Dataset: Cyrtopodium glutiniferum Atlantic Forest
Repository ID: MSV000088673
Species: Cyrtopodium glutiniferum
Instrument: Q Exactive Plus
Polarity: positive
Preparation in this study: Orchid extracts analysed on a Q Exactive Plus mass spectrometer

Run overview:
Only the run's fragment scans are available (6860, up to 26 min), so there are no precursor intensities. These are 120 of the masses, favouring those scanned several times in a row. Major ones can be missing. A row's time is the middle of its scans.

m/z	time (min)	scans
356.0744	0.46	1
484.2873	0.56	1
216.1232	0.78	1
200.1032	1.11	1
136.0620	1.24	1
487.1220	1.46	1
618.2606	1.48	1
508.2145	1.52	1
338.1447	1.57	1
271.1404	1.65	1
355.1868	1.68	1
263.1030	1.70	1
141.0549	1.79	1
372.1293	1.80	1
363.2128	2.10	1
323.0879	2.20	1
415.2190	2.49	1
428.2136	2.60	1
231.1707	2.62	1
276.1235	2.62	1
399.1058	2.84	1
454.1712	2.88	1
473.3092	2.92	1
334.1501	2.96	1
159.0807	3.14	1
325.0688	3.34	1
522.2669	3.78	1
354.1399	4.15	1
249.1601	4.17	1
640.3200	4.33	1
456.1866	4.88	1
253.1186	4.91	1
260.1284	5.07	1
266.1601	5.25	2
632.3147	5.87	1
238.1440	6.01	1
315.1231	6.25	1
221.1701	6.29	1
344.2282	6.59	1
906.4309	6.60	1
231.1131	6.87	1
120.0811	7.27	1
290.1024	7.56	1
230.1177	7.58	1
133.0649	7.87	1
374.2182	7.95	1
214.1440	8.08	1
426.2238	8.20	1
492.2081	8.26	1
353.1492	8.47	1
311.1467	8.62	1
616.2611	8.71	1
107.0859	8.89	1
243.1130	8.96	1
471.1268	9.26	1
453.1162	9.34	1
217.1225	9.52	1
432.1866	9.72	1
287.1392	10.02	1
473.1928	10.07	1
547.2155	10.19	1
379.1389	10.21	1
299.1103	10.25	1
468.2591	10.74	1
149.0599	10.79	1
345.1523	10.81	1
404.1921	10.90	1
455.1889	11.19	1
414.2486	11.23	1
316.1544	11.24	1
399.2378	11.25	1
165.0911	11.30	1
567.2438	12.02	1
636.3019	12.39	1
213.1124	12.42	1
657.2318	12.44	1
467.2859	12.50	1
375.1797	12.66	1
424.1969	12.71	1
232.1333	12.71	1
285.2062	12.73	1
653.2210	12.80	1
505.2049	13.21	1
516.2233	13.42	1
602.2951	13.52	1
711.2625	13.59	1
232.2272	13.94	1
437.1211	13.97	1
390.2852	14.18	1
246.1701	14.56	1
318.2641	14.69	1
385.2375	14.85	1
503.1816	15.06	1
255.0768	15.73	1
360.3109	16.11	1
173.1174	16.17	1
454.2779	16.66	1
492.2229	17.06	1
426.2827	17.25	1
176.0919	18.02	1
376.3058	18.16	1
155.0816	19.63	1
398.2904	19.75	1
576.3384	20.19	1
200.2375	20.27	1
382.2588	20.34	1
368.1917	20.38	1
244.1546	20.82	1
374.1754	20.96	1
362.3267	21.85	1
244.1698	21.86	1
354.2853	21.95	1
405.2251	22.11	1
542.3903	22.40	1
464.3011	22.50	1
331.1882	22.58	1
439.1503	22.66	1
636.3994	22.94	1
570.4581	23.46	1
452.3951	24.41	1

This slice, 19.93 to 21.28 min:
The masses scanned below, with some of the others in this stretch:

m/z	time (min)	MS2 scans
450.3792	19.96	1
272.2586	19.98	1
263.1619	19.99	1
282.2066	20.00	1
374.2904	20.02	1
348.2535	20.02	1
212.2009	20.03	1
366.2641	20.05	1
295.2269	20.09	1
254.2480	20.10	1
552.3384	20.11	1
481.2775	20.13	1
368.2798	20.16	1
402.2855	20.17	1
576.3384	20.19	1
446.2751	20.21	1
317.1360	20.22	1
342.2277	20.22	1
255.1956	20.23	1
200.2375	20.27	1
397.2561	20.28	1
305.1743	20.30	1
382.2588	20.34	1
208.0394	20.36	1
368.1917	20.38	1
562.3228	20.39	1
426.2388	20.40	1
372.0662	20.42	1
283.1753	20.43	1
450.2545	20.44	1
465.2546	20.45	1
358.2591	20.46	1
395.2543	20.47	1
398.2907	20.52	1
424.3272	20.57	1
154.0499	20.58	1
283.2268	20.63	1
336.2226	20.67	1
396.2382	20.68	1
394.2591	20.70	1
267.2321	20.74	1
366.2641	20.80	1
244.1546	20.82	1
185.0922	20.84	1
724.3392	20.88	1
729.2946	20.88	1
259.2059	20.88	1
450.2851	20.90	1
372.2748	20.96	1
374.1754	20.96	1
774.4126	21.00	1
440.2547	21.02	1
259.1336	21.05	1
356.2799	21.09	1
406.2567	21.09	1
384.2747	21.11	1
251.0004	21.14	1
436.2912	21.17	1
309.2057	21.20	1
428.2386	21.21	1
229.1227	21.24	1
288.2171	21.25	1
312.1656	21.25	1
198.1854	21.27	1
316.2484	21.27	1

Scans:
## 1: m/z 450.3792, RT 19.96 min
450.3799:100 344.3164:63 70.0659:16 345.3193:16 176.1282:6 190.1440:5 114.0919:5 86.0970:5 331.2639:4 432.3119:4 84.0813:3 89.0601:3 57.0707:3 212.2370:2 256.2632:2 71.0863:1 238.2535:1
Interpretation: [M+H]+ of C24H51NO6; a weak lead is CCCCCCCCCCCCN(CCOCCOCCO)CCOCCOCCO or something close to it. Class: Organonitrogen compounds.
Peak formulas, by exact mass:
- m/z 450.3799 precursor
- m/z 344.3164 C20H42NO3+
- m/z 190.1440 C9H20NO3+
- m/z 176.1282 C8H18NO3+
- m/z 114.0919 C6H12NO+
- m/z 86.0970 C5H12N+
- m/z 84.0813 C5H10N+
- m/z 70.0659 C4H8N+
- m/z 57.0707 C4H9+

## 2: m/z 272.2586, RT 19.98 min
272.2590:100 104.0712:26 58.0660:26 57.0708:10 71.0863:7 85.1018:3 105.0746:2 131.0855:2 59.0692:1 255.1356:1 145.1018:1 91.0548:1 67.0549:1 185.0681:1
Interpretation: Likely formula C16H33NO2 ([M+H]+, ion C16H34NO2+).
Peak formulas, by exact mass:
- m/z 272.2590 precursor
- m/z 104.0712 C4H10NO2+
- m/z 85.1018 C6H13+
- m/z 71.0863 C5H11+
- m/z 58.0660 C3H8N+
- m/z 57.0708 C4H9+
Chance of each structure for C16H33NO2 [M+H]+:
- 2-(Dodecyldimethylammonio)acetate, CCCCCCCCCCCC[N+](C)(C)CC(=O)[O-] (61%)
- not listed (39%)

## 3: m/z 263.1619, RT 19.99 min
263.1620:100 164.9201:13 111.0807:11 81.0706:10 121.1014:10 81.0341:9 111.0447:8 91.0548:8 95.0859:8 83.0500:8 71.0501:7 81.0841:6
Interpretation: Tentative composition C14H24NaO3+. This spectrum alone may not be enough to confirm it.
Peak formulas, by exact mass:
- m/z 263.1620 precursor
- m/z 121.1014 C9H13+
- m/z 111.0807 C7H11O+
- m/z 111.0447 C6H7O2+
- m/z 95.0859 C7H11+
- m/z 91.0548 C7H7+
- m/z 83.0500 C5H7O+
- m/z 81.0706 C6H9+
- m/z 81.0341 C5H5O+
- m/z 71.0501 C4H7O+

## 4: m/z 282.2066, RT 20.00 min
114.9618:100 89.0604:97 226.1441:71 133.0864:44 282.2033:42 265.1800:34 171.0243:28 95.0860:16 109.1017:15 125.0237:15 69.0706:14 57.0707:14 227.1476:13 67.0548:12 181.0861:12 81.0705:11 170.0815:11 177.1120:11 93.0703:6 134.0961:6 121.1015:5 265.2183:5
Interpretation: The ion is C16H28NO3+.
Peak formulas, by exact mass:
- m/z 265.1800 C16H25O3+ (loss of NH3)
- m/z 226.1441 C12H20NO3+ (loss of C4H8)
- m/z 181.0861 C10H13O3+
- m/z 170.0815 C8H12NO3+
- m/z 125.0237 C6H5O3+
- m/z 121.1015 C9H13+
- m/z 109.1017 C8H13+
- m/z 95.0860 C7H11+
- m/z 93.0703 C7H9+
- m/z 81.0705 C6H9+
- m/z 69.0706 C5H9+
- m/z 67.0548 C5H7+
- m/z 57.0707 C4H9+

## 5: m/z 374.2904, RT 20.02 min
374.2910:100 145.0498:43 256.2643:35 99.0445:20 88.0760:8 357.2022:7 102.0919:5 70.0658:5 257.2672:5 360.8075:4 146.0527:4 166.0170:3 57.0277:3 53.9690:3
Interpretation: Tentative composition C20H40NO5+.
Peak formulas, by exact mass:
- m/z 374.2910 precursor
- m/z 256.2643 C16H34NO+
- m/z 145.0498 C6H9O4+
- m/z 102.0919 C5H12NO+
- m/z 99.0445 C5H7O2+
- m/z 88.0760 C4H10NO+
- m/z 70.0658 C4H8N+
Chance of each structure for C20H39NO5 [M+H]+:
- CCCCCCCCCCCCN(CCO)CCOC(=O)CCC(=O)O (in silico) (13%)
- not listed (87%)

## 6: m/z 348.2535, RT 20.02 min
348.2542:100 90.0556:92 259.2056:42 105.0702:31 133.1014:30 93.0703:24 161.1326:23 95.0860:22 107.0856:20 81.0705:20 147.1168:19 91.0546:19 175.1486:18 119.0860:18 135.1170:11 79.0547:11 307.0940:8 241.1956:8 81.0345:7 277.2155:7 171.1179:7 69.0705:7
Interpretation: The ion is C21H34NO3+. Class: Carboxylic acids and derivatives.
Peak formulas, by exact mass:
- m/z 348.2542 precursor
- m/z 241.1956 C18H25+
- m/z 175.1486 C13H19+
- m/z 171.1179 C13H15+
- m/z 161.1326 C12H17+
- m/z 147.1168 C11H15+
- m/z 135.1170 C10H15+
- m/z 133.1014 C10H13+
- m/z 119.0860 C9H11+
- m/z 107.0856 C8H11+
- m/z 105.0702 C8H9+
- m/z 95.0860 C7H11+
- m/z 93.0703 C7H9+
- m/z 91.0546 C7H7+
- m/z 90.0556 C3H8NO2+
- m/z 81.0705 C6H9+
- m/z 81.0345 C5H5O+
- m/z 79.0547 C6H7+
- m/z 69.0705 C5H9+

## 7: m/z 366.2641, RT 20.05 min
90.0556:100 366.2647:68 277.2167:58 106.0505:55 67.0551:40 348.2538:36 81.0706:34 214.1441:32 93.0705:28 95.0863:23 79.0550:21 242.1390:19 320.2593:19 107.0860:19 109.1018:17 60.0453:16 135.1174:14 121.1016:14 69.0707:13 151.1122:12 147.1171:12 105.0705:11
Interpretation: The ion is C21H36NO4+. Class: Carboxylic acids and derivatives.
Peak formulas, by exact mass:
- m/z 366.2647 precursor
- m/z 348.2538 C21H34NO3+ (loss of H2O)
- m/z 320.2593 C20H34NO2+ (loss of CH2O2)
- m/z 277.2167 C18H29O2+ (loss of C3H7NO2)
- m/z 242.1390 C12H20NO4+
- m/z 214.1441 C11H20NO3+
- m/z 151.1122 C10H15O+
- m/z 147.1171 C11H15+
- m/z 135.1174 C10H15+
- m/z 121.1016 C9H13+
- m/z 109.1018 C8H13+
- m/z 107.0860 C8H11+
- m/z 106.0505 C3H8NO3+
- m/z 105.0705 C8H9+
- m/z 95.0863 C7H11+
- m/z 93.0705 C7H9+
- m/z 90.0556 C3H8NO2+
- m/z 81.0706 C6H9+
- m/z 79.0550 C6H7+
- m/z 69.0707 C5H9+
- m/z 67.0551 C5H7+
- m/z 60.0453 C2H6NO+

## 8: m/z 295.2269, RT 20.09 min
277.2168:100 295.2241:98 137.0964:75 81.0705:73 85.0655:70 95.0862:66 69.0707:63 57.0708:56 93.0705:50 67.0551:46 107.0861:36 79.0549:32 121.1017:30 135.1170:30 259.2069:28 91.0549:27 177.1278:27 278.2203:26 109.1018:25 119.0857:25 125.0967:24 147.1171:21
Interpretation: Tentative: FA 18:3;O (C18H30O3, [M+H]+).
Peak formulas, by exact mass:
- m/z 277.2168 C18H29O2+ (loss of H2O)
- m/z 147.1171 C11H15+
- m/z 137.0964 C9H13O+
- m/z 135.1170 C10H15+
- m/z 125.0967 C8H13O+
- m/z 121.1017 C9H13+
- m/z 119.0857 C9H11+
- m/z 109.1018 C8H13+
- m/z 107.0861 C8H11+
- m/z 95.0862 C7H11+
- m/z 93.0705 C7H9+
- m/z 91.0549 C7H7+
- m/z 81.0705 C6H9+
- m/z 79.0549 C6H7+
- m/z 69.0707 C5H9+
- m/z 67.0551 C5H7+
- m/z 57.0708 C4H9+

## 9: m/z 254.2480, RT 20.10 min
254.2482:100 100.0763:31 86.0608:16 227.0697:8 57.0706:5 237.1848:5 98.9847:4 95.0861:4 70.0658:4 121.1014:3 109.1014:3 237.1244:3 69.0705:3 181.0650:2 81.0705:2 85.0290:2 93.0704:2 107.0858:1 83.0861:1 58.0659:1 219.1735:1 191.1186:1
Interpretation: The ion is C16H32NO+.
Peak formulas, by exact mass:
- m/z 254.2482 precursor
- m/z 121.1014 C9H13+
- m/z 109.1014 C8H13+
- m/z 107.0858 C8H11+
- m/z 100.0763 C5H10NO+
- m/z 95.0861 C7H11+
- m/z 93.0704 C7H9+
- m/z 86.0608 C4H8NO+
- m/z 83.0861 C6H11+
- m/z 81.0705 C6H9+
- m/z 70.0658 C4H8N+
- m/z 69.0705 C5H9+
- m/z 58.0659 C3H8N+
- m/z 57.0706 C4H9+

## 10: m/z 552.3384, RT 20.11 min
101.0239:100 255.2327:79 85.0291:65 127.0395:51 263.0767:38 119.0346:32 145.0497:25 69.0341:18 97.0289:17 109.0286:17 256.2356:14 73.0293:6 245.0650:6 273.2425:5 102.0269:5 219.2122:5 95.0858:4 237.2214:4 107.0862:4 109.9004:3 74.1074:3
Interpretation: Likely formula C26H46O11 ([M+NH4]+, ion C26H50NO11+).
Peak formulas, by exact mass:
- m/z 263.0767 C10H15O8+
- m/z 255.2327 C16H31O2+
- m/z 237.2214 C16H29O+
- m/z 219.2122 C16H27+
- m/z 145.0497 C6H9O4+
- m/z 127.0395 C6H7O3+
- m/z 119.0346 C4H7O4+
- m/z 109.0286 C6H5O2+
- m/z 101.0239 C4H5O3+
- m/z 97.0289 C5H5O2+
- m/z 95.0858 C7H11+
- m/z 85.0291 C4H5O2+
- m/z 73.0293 C3H5O2+
- m/z 69.0341 C4H5O+

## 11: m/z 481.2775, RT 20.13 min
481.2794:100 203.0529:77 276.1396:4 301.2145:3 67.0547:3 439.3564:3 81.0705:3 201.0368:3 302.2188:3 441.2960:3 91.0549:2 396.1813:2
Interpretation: Likely formula C24H42O8 ([M+Na]+, ion C24H42NaO8+).
Peak formulas, by exact mass:
- m/z 481.2794 precursor
- m/z 203.0529 C6H12NaO6+

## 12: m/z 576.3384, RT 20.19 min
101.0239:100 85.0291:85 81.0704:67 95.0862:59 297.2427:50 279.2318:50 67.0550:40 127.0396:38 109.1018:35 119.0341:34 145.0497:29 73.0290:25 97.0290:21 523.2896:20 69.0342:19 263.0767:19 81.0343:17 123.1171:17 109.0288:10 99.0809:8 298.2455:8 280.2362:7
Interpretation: Likely formula C28H46O11 ([M+NH4]+, ion C28H50NO11+).
Peak formulas, by exact mass:
- m/z 263.0767 C10H15O8+
- m/z 145.0497 C6H9O4+
- m/z 127.0396 C6H7O3+
- m/z 123.1171 C9H15+
- m/z 119.0341 C4H7O4+
- m/z 109.1018 C8H13+
- m/z 109.0288 C6H5O2+
- m/z 101.0239 C4H5O3+
- m/z 99.0809 C6H11O+
- m/z 97.0290 C5H5O2+
- m/z 95.0862 C7H11+
- m/z 85.0291 C4H5O2+
- m/z 81.0704 C6H9+
- m/z 81.0343 C5H5O+
- m/z 73.0290 C3H5O2+
- m/z 69.0342 C4H5O+
- m/z 67.0550 C5H7+

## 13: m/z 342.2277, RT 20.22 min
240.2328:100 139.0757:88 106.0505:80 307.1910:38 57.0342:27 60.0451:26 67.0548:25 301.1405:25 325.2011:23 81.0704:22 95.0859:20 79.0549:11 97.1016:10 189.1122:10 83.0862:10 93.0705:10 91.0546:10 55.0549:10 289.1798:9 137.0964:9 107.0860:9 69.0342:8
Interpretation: Tentative composition C18H32NO5+.
Peak formulas, by exact mass:
- m/z 307.1910 C18H27O4+ (loss of H2O + NH3)
- m/z 240.2328 C15H30NO+
- m/z 189.1122 C9H17O4+
- m/z 139.0757 C8H11O2+
- m/z 137.0964 C9H13O+
- m/z 107.0860 C8H11+
- m/z 97.1016 C7H13+
- m/z 95.0859 C7H11+
- m/z 93.0705 C7H9+
- m/z 91.0546 C7H7+
- m/z 83.0862 C6H11+
- m/z 81.0704 C6H9+
- m/z 79.0549 C6H7+
- m/z 69.0342 C4H5O+
- m/z 67.0548 C5H7+
- m/z 57.0342 C3H5O+
- m/z 55.0549 C4H7+

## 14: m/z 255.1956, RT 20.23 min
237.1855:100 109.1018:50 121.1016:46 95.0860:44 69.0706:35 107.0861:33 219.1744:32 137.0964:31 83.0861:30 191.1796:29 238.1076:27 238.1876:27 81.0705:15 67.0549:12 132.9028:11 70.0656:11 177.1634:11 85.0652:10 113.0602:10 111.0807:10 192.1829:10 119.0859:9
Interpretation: Level 4: C15H27O3+.
Peak formulas, by exact mass:
- m/z 237.1855 C15H25O2+ (loss of H2O)
- m/z 219.1744 C15H23O+ (loss of 2 H2O)
- m/z 191.1796 C14H23+ (loss of CH2O2 + H2O)
- m/z 137.0964 C9H13O+
- m/z 121.1016 C9H13+
- m/z 119.0859 C9H11+
- m/z 113.0602 C6H9O2+
- m/z 111.0807 C7H11O+
- m/z 109.1018 C8H13+
- m/z 107.0861 C8H11+
- m/z 95.0860 C7H11+
- m/z 85.0652 C5H9O+
- m/z 83.0861 C6H11+
- m/z 81.0705 C6H9+
- m/z 69.0706 C5H9+
- m/z 67.0549 C5H7+

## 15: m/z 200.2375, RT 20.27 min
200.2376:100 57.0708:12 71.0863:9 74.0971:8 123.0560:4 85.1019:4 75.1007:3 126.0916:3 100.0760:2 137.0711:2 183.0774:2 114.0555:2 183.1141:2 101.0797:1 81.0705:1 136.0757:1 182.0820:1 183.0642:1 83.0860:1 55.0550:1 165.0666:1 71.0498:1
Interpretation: The ion is C13H30N+. Class: Organonitrogen compounds.
Peak formulas, by exact mass:
- m/z 200.2376 precursor
- m/z 85.1019 C6H13+
- m/z 83.0860 C6H11+
- m/z 74.0971 C4H12N+
- m/z 71.0863 C5H11+
- m/z 57.0708 C4H9+
- m/z 55.0550 C4H7+

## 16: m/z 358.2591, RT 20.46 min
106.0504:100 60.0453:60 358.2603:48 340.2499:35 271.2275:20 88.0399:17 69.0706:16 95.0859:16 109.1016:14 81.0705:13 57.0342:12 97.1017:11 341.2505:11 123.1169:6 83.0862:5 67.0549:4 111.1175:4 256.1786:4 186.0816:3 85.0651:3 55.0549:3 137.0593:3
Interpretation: Likely formula C19H35NO5 ([M+H]+, ion C19H36NO5+). Class: Carboxylic acids and derivatives.
Peak formulas, by exact mass:
- m/z 358.2603 precursor
- m/z 340.2499 C19H34NO4+ (loss of H2O)
- m/z 271.2275 C16H31O3+ (loss of C3H5NO2)
- m/z 123.1169 C9H15+
- m/z 109.1016 C8H13+
- m/z 106.0504 C3H8NO3+
- m/z 97.1017 C7H13+
- m/z 95.0859 C7H11+
- m/z 88.0399 C3H6NO2+
- m/z 83.0862 C6H11+
- m/z 81.0705 C6H9+
- m/z 69.0706 C5H9+
- m/z 67.0549 C5H7+
- m/z 60.0453 C2H6NO+
- m/z 57.0342 C3H5O+
Chance of each structure for C19H35NO5 [M+H]+:
- CCCCCCC(=O)CCCCCCCCC(=O)NC(CO)C(=O)O (in silico) (9%)
- CCCCCCCC(=O)CCCCCCCC(=O)NC(CO)C(=O)O (in silico) (3%)
- not listed (88%)

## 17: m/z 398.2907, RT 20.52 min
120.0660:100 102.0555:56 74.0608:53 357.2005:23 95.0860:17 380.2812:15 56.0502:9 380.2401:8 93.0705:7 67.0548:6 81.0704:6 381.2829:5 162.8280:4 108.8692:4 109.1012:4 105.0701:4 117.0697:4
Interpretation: Likely formula C22H39NO5 ([M+H]+, ion C22H40NO5+). Class: Carboxylic acids and derivatives.
Peak formulas, by exact mass:
- m/z 380.2812 C22H38NO4+ (loss of H2O)
- m/z 120.0660 C4H10NO3+
- m/z 117.0697 C9H9+
- m/z 109.1012 C8H13+
- m/z 105.0701 C8H9+
- m/z 102.0555 C4H8NO2+
- m/z 95.0860 C7H11+
- m/z 93.0705 C7H9+
- m/z 81.0704 C6H9+
- m/z 74.0608 C3H8NO+
- m/z 67.0548 C5H7+
- m/z 56.0502 C3H6N+

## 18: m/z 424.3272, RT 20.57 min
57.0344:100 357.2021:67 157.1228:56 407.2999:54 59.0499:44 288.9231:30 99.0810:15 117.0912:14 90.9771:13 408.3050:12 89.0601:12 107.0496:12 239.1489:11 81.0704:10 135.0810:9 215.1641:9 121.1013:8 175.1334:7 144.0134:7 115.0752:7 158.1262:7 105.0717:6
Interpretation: Likely formula C21H42O7 ([M+NH4]+, ion C21H46NO7+).
Peak formulas, by exact mass:
- m/z 175.1334 C9H19O3+
- m/z 157.1228 C9H17O2+
- m/z 135.0810 C9H11O+
- m/z 121.1013 C9H13+
- m/z 117.0912 C6H13O2+
- m/z 115.0752 C6H11O2+
- m/z 107.0496 C7H7O+
- m/z 99.0810 C6H11O+
- m/z 89.0601 C4H9O2+
- m/z 81.0704 C6H9+
- m/z 59.0499 C3H7O+
- m/z 57.0344 C3H5O+
Chance of each structure for C21H42O7 [M+NH4]+:
- C=CCOCC(C)OCC(C)OCC(C)OCC(C)OCC(C)OCC(C)O (35%)
- 1,5,9,13,17,21,25-heptaoxacyclooctacosane, C1COCCCOCCCOCCCOCCCOCCCOCCCOC1 (4%)
- not listed (61%)

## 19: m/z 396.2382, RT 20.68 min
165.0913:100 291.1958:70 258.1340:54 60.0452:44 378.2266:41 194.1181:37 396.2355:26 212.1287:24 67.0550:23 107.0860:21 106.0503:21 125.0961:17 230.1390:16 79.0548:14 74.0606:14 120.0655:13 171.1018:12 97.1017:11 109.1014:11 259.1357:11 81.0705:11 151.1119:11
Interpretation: Likely formula C21H33NO6 ([M+H]+, ion C21H34NO6+).
Peak formulas, by exact mass:
- m/z 396.2355 precursor
- m/z 291.1958 C18H27O3+
- m/z 258.1340 C12H20NO5+
- m/z 230.1390 C11H20NO4+
- m/z 212.1287 C11H18NO3+
- m/z 194.1181 C11H16NO2+
- m/z 171.1018 C9H15O3+
- m/z 165.0913 C10H13O2+
- m/z 151.1119 C10H15O+
- m/z 125.0961 C8H13O+
- m/z 120.0655 C4H10NO3+
- m/z 109.1014 C8H13+
- m/z 107.0860 C8H11+
- m/z 106.0503 C3H8NO3+
- m/z 97.1017 C7H13+
- m/z 81.0705 C6H9+
- m/z 79.0548 C6H7+
- m/z 74.0606 C3H8NO+
- m/z 67.0550 C5H7+
- m/z 60.0452 C2H6NO+

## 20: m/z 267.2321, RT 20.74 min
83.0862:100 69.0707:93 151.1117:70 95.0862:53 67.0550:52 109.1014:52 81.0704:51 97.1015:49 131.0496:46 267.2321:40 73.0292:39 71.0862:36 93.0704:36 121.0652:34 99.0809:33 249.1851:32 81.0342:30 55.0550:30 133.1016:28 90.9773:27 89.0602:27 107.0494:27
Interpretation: Likely formula C17H30O2 ([M+H]+, ion C17H31O2+).
Peak formulas, by exact mass:
- m/z 267.2321 precursor
- m/z 151.1117 C10H15O+
- m/z 133.1016 C10H13+
- m/z 121.0652 C8H9O+
- m/z 109.1014 C8H13+
- m/z 107.0494 C7H7O+
- m/z 99.0809 C6H11O+
- m/z 97.1015 C7H13+
- m/z 95.0862 C7H11+
- m/z 93.0704 C7H9+
- m/z 83.0862 C6H11+
- m/z 81.0704 C6H9+
- m/z 81.0342 C5H5O+
- m/z 73.0292 C3H5O2+
- m/z 71.0862 C5H11+
- m/z 69.0707 C5H9+
- m/z 67.0550 C5H7+
- m/z 55.0550 C4H7+

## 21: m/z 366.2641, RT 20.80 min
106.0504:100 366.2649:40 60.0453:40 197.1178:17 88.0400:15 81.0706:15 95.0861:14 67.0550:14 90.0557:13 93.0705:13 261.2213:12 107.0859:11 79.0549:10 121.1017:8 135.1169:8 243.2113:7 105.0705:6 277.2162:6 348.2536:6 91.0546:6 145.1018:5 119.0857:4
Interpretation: C21H35NO4, seen as [M+H]+: FA 18:3 amide of serine. The chain is known only by its carbons and double bonds.
Peak formulas, by exact mass:
- m/z 366.2649 precursor
- m/z 243.2113 C18H27+
- m/z 145.1018 C11H13+
- m/z 135.1169 C10H15+
- m/z 121.1017 C9H13+
- m/z 119.0857 C9H11+
- m/z 107.0859 C8H11+
- m/z 106.0504 C3H8NO3+
- m/z 105.0705 C8H9+
- m/z 95.0861 C7H11+
- m/z 93.0705 C7H9+
- m/z 91.0546 C7H7+
- m/z 88.0400 C3H6NO2+
- m/z 81.0706 C6H9+
- m/z 79.0549 C6H7+
- m/z 67.0550 C5H7+
- m/z 60.0453 C2H6NO+

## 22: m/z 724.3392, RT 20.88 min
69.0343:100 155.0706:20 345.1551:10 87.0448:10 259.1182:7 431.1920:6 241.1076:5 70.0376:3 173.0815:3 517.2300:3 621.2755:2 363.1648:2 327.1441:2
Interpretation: Likely formula C32H50O17 ([M+NH4]+, ion C32H54NO17+).
Peak formulas, by exact mass:
- m/z 431.1920 C20H31O10+
- m/z 345.1551 C16H25O8+
- m/z 259.1182 C12H19O6+
- m/z 241.1076 C12H17O5+
- m/z 155.0706 C8H11O3+
- m/z 87.0448 C4H7O2+
- m/z 69.0343 C4H5O+
Chance of each structure for C32H50O17 [M+NH4]+:
- CC(O)CC(=O)OC(C)CC(=O)OC(C)CC(=O)OC(C)CC(=O)OC(C)CC(=O)OC(C)CC(=O)OC(C)CC(=O)OC(C)CC(=O)O (in silico) (23%)
- not listed (77%)

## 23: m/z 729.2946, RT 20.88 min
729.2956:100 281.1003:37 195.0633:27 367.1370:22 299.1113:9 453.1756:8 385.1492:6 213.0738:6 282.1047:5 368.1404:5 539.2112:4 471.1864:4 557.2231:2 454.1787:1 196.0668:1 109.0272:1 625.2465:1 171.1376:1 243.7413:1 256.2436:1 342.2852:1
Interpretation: Appears at about the same time as scan 22, and the two masses fit one molecule, C32H50O17, as [M+NH4]+ there and [M+Na]+ here. That would make the ion C32H50NaO17+.
Peak formulas, by exact mass:
- m/z 729.2956 precursor
- m/z 557.2231 C24H38NaO13+
- m/z 539.2112 C24H36NaO12+
- m/z 471.1864 C20H32NaO11+
- m/z 453.1756 C20H30NaO10+
- m/z 385.1492 C16H26NaO9+
- m/z 367.1370 C16H24NaO8+
- m/z 299.1113 C12H20NaO7+
- m/z 281.1003 C12H18NaO6+
- m/z 213.0738 C8H14NaO5+
- m/z 195.0633 C8H12NaO4+
Chance of each structure for C32H50O17 [M+Na]+:
- CC(O)CC(=O)OC(C)CC(=O)OC(C)CC(=O)OC(C)CC(=O)OC(C)CC(=O)OC(C)CC(=O)OC(C)CC(=O)OC(C)CC(=O)O (in silico) (23%)
- not listed (77%)

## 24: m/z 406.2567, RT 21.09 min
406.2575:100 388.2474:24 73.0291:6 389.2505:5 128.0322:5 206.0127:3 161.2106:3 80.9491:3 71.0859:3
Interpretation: Likely formula C21H37NO5 ([M+Na]+, ion C21H37NNaO5+).
Peak formulas, by exact mass:
- m/z 406.2575 precursor
- m/z 388.2474 C21H35NNaO4+ (loss of H2O)
- m/z 128.0322 C3H7NNaO3+
- m/z 73.0291 C3H5O2+
- m/z 71.0859 C5H11+

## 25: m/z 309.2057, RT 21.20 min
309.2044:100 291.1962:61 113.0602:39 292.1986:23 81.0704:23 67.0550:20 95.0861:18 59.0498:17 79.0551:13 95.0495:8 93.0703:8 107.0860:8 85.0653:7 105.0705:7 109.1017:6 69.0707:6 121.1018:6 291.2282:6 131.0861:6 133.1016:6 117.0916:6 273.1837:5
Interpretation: Neutral losses: H2O to 291.1962. Fragments with one fitting formula: 133.1016 C10H13+, 131.0861 C10H11+, 121.1018 C9H13+, 117.0916 C6H13O2+, 113.0602 C6H9O2+, 109.1017 C8H13+, 107.0860 C8H11+, 105.0705 C8H9+, 95.0861 C7H11+, 95.0495 C6H7O+, 93.0703 C7H9+, 85.0653 C5H9O+, 81.0704 C6H9+, 79.0551 C6H7+, 67.0550 C5H7+, 59.0498 C3H7O+.

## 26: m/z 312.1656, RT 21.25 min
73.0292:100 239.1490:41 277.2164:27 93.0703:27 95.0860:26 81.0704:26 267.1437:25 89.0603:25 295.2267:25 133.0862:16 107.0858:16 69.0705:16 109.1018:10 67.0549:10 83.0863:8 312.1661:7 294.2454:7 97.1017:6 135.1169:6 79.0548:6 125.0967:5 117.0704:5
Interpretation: Fragments with one fitting formula: 133.0862 C6H13O3+, 109.1018 C8H13+, 107.0858 C8H11+, 97.1017 C7H13+, 95.0860 C7H11+, 93.0703 C7H9+, 89.0603 C4H9O2+, 83.0863 C6H11+, 81.0704 C6H9+, 79.0548 C6H7+, 73.0292 C3H5O2+, 69.0705 C5H9+, 67.0549 C5H7+. Commonly read as 133.0862 (polyethylene glycol unit), 89.0603 (polyethylene glycol unit), though other structures fit.

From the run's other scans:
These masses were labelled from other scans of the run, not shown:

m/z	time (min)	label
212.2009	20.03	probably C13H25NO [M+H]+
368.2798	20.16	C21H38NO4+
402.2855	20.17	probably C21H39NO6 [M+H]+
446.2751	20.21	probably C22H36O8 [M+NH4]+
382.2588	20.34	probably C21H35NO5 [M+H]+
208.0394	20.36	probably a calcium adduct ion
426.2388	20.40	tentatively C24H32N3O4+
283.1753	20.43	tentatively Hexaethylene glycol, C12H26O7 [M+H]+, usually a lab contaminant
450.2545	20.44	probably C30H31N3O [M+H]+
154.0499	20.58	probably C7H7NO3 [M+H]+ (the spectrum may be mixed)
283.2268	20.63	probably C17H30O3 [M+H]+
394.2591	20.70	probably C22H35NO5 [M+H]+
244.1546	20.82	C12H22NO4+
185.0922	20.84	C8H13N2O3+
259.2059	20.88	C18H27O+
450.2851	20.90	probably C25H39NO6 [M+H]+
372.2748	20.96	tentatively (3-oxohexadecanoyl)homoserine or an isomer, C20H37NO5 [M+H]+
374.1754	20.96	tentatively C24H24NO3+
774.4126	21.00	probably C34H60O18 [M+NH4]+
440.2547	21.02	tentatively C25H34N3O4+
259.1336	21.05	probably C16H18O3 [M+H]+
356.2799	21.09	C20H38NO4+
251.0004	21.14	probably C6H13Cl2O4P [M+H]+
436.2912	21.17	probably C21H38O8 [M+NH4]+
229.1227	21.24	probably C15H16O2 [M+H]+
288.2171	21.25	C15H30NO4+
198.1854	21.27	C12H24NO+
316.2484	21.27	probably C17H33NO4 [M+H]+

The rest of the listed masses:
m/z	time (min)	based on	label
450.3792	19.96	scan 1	tentatively CCCCCCCCCCCCN(CCOCCOCCO)CCOCCOCCO or an isomer, C24H51NO6 [M+H]+, usually a lab contaminant
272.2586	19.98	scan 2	probably C16H33NO2 [M+H]+
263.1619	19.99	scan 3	tentatively C14H24NaO3+
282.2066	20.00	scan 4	C16H28NO3+
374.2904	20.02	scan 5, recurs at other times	tentatively C20H40NO5+ (perhaps background, or a peak's tail)
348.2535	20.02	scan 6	C21H34NO3+
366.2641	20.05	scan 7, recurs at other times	C21H36NO4+ (perhaps background, or a peak's tail)
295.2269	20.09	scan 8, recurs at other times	tentatively FA 18:3;O or an isomer, C18H30O3 [M+H]+ (perhaps background, or a peak's tail)
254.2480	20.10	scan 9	C16H32NO+
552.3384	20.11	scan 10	probably C26H46O11 [M+NH4]+
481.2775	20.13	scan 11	probably C24H42O8 [M+Na]+
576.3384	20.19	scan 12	probably C28H46O11 [M+NH4]+
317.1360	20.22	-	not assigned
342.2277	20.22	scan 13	tentatively C18H32NO5+
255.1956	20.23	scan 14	C15H27O3+
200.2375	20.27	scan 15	C13H30N+
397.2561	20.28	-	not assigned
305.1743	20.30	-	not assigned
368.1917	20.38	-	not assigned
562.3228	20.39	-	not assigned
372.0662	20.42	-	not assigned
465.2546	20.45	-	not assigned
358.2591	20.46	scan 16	probably C19H35NO5 [M+H]+
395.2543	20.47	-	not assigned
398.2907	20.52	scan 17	probably C22H39NO5 [M+H]+
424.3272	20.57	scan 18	probably C21H42O7 [M+NH4]+
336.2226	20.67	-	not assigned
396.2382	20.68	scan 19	probably C21H33NO6 [M+H]+
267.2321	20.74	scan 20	probably C17H30O2 [M+H]+
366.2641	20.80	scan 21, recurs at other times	putatively FA 18:3 amide of serine, C21H35NO4 [M+H]+ (perhaps background, or a peak's tail)
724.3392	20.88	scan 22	probably C32H50O17 [M+NH4]+
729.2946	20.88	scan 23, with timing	probably [M+Na]+ of the molecule that gives 724.3392 (C32H50O17)
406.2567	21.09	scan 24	probably C21H37NO5 [M+Na]+
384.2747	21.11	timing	probably [M+H]+ of the molecule that gives 406.2567 (C21H37NO5)
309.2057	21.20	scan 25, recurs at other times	not assigned (perhaps background, or a peak's tail)
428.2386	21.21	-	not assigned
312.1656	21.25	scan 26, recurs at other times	not assigned (perhaps background, or a peak's tail)

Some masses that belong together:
- At 20.88 min, 2 masses probably come from one molecule, C32H50O17: 724.3392 [M+NH4]+ and 729.2946 [M+Na]+.
- At 21.09 min, 2 masses probably come from one molecule, C21H37NO5: 406.2567 [M+Na]+ and 384.2747 [M+H]+.